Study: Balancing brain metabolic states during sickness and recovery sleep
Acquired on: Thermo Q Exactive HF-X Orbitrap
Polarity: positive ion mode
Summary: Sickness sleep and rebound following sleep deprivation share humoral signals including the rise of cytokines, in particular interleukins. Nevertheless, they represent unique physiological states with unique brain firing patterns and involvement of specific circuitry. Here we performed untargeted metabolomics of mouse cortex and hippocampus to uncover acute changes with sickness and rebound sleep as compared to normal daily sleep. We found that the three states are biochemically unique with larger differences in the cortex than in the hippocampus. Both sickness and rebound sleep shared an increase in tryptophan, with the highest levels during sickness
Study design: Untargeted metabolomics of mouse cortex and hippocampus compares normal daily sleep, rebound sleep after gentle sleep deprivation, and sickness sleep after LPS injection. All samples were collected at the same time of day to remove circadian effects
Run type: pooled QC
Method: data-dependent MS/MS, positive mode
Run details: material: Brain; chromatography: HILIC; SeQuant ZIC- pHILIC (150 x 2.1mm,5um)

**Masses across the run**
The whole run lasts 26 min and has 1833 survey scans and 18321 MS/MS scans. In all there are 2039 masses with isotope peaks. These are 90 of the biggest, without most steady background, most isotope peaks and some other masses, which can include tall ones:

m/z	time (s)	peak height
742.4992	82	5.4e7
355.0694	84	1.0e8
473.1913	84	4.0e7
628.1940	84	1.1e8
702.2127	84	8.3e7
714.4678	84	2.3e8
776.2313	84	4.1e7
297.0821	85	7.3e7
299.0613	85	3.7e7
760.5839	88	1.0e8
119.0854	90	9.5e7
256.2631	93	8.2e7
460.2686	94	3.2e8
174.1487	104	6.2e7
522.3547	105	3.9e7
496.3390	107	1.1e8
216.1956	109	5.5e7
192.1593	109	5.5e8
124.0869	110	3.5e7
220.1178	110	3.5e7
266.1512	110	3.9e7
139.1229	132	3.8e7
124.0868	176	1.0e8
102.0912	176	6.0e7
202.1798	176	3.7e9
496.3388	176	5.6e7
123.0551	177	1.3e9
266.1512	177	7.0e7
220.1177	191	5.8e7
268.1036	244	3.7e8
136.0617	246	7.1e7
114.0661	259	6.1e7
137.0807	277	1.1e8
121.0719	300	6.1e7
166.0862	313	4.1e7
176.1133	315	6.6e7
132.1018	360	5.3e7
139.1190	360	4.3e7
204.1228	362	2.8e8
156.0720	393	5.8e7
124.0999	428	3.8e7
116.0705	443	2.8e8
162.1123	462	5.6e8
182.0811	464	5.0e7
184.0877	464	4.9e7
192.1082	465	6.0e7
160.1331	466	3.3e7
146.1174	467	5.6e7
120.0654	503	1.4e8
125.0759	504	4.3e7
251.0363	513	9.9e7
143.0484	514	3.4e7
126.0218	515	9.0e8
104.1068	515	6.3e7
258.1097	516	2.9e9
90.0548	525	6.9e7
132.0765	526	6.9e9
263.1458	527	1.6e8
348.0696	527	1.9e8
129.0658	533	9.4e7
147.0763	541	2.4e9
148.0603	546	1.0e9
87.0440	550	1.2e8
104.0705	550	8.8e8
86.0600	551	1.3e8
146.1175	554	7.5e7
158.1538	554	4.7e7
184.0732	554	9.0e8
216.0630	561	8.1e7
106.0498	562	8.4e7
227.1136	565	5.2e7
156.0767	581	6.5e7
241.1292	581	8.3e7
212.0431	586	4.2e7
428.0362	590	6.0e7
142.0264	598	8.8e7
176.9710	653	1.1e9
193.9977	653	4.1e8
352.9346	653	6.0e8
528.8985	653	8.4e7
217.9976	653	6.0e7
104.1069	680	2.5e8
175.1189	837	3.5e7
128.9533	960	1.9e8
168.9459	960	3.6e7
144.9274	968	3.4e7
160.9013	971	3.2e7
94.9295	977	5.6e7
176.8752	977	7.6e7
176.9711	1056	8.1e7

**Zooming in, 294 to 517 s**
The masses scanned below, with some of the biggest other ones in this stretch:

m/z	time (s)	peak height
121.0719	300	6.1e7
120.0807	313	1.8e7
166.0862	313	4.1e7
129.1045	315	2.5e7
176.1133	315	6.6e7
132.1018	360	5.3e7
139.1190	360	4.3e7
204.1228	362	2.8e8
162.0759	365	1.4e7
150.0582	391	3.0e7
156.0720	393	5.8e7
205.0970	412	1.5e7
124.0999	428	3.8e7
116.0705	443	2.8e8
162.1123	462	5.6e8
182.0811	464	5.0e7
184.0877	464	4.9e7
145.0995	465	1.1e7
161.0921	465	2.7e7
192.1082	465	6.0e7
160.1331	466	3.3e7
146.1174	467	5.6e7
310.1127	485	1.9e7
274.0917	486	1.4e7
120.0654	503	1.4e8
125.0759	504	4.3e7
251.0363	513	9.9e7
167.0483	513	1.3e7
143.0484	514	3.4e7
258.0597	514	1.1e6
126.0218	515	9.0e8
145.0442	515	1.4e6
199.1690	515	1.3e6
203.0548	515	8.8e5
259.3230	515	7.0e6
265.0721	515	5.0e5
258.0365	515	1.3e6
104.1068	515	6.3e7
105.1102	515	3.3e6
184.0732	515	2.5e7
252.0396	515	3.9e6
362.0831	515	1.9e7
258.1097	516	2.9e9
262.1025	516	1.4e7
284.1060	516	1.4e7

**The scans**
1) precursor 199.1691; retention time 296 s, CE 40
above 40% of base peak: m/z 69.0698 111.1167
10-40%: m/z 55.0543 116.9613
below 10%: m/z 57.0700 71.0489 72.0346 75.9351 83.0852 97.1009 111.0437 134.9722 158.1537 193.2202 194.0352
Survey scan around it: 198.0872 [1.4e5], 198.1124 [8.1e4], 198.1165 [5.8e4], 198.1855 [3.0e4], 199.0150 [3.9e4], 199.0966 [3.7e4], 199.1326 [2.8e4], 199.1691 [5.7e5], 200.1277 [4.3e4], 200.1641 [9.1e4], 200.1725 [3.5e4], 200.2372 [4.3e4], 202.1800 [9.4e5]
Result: Fragment formulas: 111.1167 C8H15+, 69.0698 C5H9+, 57.0700 C4H9+, 55.0543 C4H7+. The ion is C12H23O2+. Estimated probability 1.00.

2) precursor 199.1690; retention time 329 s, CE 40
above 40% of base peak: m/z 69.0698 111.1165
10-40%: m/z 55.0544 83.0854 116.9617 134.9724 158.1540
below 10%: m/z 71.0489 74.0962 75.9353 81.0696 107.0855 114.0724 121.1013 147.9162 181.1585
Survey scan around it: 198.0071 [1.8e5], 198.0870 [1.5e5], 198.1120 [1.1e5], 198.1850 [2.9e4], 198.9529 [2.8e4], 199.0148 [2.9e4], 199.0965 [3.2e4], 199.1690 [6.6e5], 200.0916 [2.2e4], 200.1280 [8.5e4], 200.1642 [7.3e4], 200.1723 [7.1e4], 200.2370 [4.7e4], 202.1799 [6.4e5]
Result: Assigned product ions: 111.1165 C8H15+, 69.0698 C5H9+, 55.0544 C4H7+. The ion is C12H23O2+. Estimated probability 1.00.

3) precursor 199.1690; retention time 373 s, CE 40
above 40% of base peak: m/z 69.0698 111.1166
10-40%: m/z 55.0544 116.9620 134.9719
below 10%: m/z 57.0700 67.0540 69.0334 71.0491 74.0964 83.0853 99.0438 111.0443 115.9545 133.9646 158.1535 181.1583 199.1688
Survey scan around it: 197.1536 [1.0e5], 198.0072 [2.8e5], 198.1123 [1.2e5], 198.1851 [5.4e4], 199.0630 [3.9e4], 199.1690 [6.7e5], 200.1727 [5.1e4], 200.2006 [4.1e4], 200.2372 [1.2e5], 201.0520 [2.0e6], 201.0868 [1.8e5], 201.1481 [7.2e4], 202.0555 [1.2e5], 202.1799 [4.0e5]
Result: Peaks explained: 111.1166 C8H15+, 69.0698 C5H9+, 57.0700 C4H9+, 55.0544 C4H7+. The ion is C12H23O2+. May be an in-source fragment. Estimated probability 1.00.

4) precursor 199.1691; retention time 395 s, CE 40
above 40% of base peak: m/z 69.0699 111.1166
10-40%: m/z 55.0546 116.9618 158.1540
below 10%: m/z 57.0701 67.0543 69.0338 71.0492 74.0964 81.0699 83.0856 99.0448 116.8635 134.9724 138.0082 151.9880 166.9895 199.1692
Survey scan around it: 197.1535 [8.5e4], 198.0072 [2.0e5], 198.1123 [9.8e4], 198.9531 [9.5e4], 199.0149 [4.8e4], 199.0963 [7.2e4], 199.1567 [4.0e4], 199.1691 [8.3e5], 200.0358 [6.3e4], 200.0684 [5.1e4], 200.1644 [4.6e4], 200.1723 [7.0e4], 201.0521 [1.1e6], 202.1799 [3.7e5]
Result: Assigned ions: 111.1166 C8H15+, 83.0856 C6H11+, 69.0699 C5H9+, 55.0546 C4H7+. The ion is C12H23O2+. Estimated probability 1.00.

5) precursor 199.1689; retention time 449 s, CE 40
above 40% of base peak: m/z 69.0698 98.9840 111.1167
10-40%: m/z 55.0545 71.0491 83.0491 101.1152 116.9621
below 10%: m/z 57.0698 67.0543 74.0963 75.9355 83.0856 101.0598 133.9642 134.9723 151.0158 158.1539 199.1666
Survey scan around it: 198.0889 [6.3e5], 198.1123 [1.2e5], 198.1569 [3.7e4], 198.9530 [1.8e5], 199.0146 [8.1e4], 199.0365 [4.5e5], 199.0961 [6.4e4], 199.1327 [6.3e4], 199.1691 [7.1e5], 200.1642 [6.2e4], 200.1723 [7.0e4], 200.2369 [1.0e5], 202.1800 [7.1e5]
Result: Likely formula C12H22O2 ([M+H]+, ion C12H23O2+). This scan alone may not settle the call. Estimated probability 0.76. The spectrum may be mixed.
Ranked candidates: Citronellyl acetate, CC(=O)OCCC(C)CCC=C(C)C as [M+H]+ 12% | 5-Dodecanolide, CCCCCCCC1CCCC(=O)O1 as [M+H]+ 6% | CC(C)C(=O)OCC(C)(C)C(O)C(C)C as [M+H-H2O]+ 4% | something else 78%

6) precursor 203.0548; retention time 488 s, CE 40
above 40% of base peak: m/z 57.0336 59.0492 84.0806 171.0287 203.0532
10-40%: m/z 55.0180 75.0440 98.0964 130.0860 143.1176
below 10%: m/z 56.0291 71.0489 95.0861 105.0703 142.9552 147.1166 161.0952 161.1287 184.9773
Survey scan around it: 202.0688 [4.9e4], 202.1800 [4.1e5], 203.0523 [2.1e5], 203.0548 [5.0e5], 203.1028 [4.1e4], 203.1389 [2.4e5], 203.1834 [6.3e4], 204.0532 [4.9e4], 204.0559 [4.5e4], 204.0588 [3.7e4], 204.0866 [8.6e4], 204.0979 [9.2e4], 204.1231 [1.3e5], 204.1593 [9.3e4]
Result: Mass differences fit CH4O to 171.0287. Low-mass fragments fit 171.0287 C7H7O5+, 75.0440 C3H7O2+, 59.0492 C3H7O+, 57.0336 C3H5O+, 55.0180 C3H3O+. Formula: undetermined. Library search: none. The spectrum may be mixed.

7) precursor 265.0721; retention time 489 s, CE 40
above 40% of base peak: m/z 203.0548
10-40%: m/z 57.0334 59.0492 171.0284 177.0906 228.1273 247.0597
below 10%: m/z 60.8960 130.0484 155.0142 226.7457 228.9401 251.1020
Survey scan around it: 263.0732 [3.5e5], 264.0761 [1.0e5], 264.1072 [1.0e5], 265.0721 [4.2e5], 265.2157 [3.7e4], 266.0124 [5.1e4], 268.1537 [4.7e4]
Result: Low-mass fragments fit 59.0492 C3H7O+, 57.0334 C3H5O+. Formula: undetermined. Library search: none.

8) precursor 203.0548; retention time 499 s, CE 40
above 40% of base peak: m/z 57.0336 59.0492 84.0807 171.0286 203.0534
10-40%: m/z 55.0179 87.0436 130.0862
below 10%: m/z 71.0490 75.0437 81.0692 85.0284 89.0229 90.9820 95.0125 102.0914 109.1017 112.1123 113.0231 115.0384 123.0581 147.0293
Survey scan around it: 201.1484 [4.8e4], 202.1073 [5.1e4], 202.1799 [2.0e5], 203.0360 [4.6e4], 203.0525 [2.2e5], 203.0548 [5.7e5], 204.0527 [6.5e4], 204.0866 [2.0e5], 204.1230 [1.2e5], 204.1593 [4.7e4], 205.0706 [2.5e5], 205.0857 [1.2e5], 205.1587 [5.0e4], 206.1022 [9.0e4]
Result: Mass differences fit CH4O to 171.0286. Low-mass fragments fit 171.0286 C7H7O5+, 87.0436 C4H7O2+, 59.0492 C3H7O+, 57.0336 C3H5O+, 55.0179 C3H3O+. Formula: undetermined. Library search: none.

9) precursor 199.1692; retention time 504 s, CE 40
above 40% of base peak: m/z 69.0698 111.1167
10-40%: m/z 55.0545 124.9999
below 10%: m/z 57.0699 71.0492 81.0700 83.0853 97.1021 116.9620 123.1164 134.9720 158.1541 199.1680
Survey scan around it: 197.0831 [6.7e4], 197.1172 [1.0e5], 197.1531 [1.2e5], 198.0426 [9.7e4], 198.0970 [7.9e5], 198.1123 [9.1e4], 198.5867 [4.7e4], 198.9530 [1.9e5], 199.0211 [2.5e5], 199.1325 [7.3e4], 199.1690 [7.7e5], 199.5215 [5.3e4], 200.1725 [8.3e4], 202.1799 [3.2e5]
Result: Peaks explained: 111.1167 C8H15+, 69.0698 C5H9+, 55.0545 C4H7+. The ion is C12H23O2+. May be an in-source fragment. Estimated probability 1.00.

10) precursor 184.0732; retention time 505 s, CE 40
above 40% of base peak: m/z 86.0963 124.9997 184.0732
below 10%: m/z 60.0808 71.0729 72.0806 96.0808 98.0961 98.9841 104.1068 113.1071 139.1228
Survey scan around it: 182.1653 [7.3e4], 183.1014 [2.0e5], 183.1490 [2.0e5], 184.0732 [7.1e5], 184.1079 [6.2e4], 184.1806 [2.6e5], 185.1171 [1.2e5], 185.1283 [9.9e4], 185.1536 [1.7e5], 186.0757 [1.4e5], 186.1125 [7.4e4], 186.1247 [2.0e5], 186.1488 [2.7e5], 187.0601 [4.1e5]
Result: Fragment formulas: 124.9997 C2H6O4P+, 86.0963 C5H12N+, 60.0808 C3H10N+. The ion is C5H15NO4P+. Estimated probability 1.00.

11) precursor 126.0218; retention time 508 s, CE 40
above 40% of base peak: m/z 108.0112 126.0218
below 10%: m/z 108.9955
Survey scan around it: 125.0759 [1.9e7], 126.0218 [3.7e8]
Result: Peaks explained: 108.9955 C2H5O3S+, 108.0112 C2H6NO2S+. The ion is C2H8NO3S+. May be an in-source fragment. Estimated probability 1.00.

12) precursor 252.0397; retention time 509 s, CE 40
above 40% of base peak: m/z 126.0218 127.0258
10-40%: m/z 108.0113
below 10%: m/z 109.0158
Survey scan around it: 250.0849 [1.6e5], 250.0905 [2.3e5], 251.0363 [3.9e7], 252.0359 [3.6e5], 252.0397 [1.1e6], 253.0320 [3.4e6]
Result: The ion is C4H15N2O6S2+. What was isolated is the M+1 isotope of that ion. Estimated probability 0.97.

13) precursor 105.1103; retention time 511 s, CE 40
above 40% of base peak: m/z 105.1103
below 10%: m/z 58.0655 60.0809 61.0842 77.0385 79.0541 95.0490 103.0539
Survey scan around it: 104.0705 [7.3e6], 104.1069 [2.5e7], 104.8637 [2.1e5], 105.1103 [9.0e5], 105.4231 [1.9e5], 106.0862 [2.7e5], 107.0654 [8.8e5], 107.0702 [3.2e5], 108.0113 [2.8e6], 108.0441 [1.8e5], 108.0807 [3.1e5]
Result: The ion is C5H14NO+. What was isolated is the M+1 isotope of that ion.

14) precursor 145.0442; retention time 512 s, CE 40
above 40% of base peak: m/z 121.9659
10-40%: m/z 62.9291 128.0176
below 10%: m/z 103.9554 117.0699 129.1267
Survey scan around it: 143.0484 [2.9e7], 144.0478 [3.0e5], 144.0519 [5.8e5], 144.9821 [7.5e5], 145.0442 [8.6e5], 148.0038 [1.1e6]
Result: Mass differences fit NH3 to 128.0176. Formula: undetermined. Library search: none.

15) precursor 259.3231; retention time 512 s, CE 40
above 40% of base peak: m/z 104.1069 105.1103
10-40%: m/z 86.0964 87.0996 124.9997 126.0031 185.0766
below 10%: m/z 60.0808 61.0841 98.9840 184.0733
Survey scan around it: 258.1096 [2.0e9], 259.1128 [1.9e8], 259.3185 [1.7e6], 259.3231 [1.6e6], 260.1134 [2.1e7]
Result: Formula: undetermined. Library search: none. The spectrum may be mixed.

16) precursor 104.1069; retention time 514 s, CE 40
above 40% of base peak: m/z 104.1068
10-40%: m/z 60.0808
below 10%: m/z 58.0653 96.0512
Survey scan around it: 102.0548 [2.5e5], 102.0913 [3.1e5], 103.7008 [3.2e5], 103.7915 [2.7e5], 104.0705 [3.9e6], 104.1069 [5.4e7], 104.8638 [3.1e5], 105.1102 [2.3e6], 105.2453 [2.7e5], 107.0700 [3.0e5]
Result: Assigned product ions: 60.0808 C3H10N+, 58.0653 C3H8N+. The ion is C5H14NO+. May be an in-source fragment. Estimated probability 1.00.

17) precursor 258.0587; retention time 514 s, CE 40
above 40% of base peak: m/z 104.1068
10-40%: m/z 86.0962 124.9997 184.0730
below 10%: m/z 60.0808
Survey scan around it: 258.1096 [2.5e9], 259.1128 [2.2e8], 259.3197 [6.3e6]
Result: Low-mass fragments fit 60.0808 C3H10N+. Formula: undetermined. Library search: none. The spectrum may be mixed.

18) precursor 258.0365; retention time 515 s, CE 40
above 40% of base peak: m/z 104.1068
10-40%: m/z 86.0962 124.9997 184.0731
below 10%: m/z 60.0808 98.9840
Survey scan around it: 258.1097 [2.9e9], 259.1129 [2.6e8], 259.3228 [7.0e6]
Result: Low-mass fragments fit 60.0808 C3H10N+. Formula: undetermined. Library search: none. The spectrum may be mixed.

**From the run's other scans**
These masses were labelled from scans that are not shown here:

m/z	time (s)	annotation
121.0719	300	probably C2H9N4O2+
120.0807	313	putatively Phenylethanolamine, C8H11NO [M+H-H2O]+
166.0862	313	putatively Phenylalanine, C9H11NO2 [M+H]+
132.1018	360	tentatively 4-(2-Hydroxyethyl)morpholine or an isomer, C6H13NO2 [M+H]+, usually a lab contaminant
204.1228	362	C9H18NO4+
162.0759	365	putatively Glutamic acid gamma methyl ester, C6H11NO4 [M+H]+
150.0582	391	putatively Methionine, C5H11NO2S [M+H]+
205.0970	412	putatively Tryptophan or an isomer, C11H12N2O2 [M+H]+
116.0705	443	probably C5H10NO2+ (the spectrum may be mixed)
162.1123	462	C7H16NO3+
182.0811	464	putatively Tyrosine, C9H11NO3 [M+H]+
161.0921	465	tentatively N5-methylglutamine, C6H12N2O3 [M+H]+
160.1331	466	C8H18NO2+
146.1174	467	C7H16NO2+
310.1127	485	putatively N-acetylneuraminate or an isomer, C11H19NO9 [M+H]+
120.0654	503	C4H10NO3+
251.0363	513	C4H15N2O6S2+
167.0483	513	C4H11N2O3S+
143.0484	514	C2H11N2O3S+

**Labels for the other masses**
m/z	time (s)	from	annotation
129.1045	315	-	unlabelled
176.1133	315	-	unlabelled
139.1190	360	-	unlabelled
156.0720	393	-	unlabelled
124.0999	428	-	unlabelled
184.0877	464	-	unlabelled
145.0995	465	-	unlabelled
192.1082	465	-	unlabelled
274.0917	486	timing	probably [M+H-2H2O]+ of the molecule that gives 310.1127 (putatively N-acetylneuraminate or an isomer)
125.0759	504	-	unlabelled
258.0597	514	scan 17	unlabelled
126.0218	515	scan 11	C2H8NO3S+
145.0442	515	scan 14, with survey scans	probably an isotope peak of 143.0484
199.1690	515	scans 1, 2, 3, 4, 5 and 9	probably C12H22O2 [M+H]+ (the spectrum may be mixed)
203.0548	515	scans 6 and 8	unlabelled
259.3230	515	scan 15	unlabelled
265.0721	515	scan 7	unlabelled
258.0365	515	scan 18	unlabelled
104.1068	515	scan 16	C5H14NO+
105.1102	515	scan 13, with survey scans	probably an isotope peak of 104.1068
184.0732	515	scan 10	C5H15NO4P+
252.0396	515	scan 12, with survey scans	probably an isotope peak of 251.0363
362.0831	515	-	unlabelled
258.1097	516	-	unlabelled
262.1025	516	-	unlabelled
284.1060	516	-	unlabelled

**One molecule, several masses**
- At 485 s, 2 masses probably come from one molecule, putatively N-acetylneuraminate or an isomer (C11H19NO9): 310.1127 [M+H]+ and 274.0917 [M+H-2H2O]+.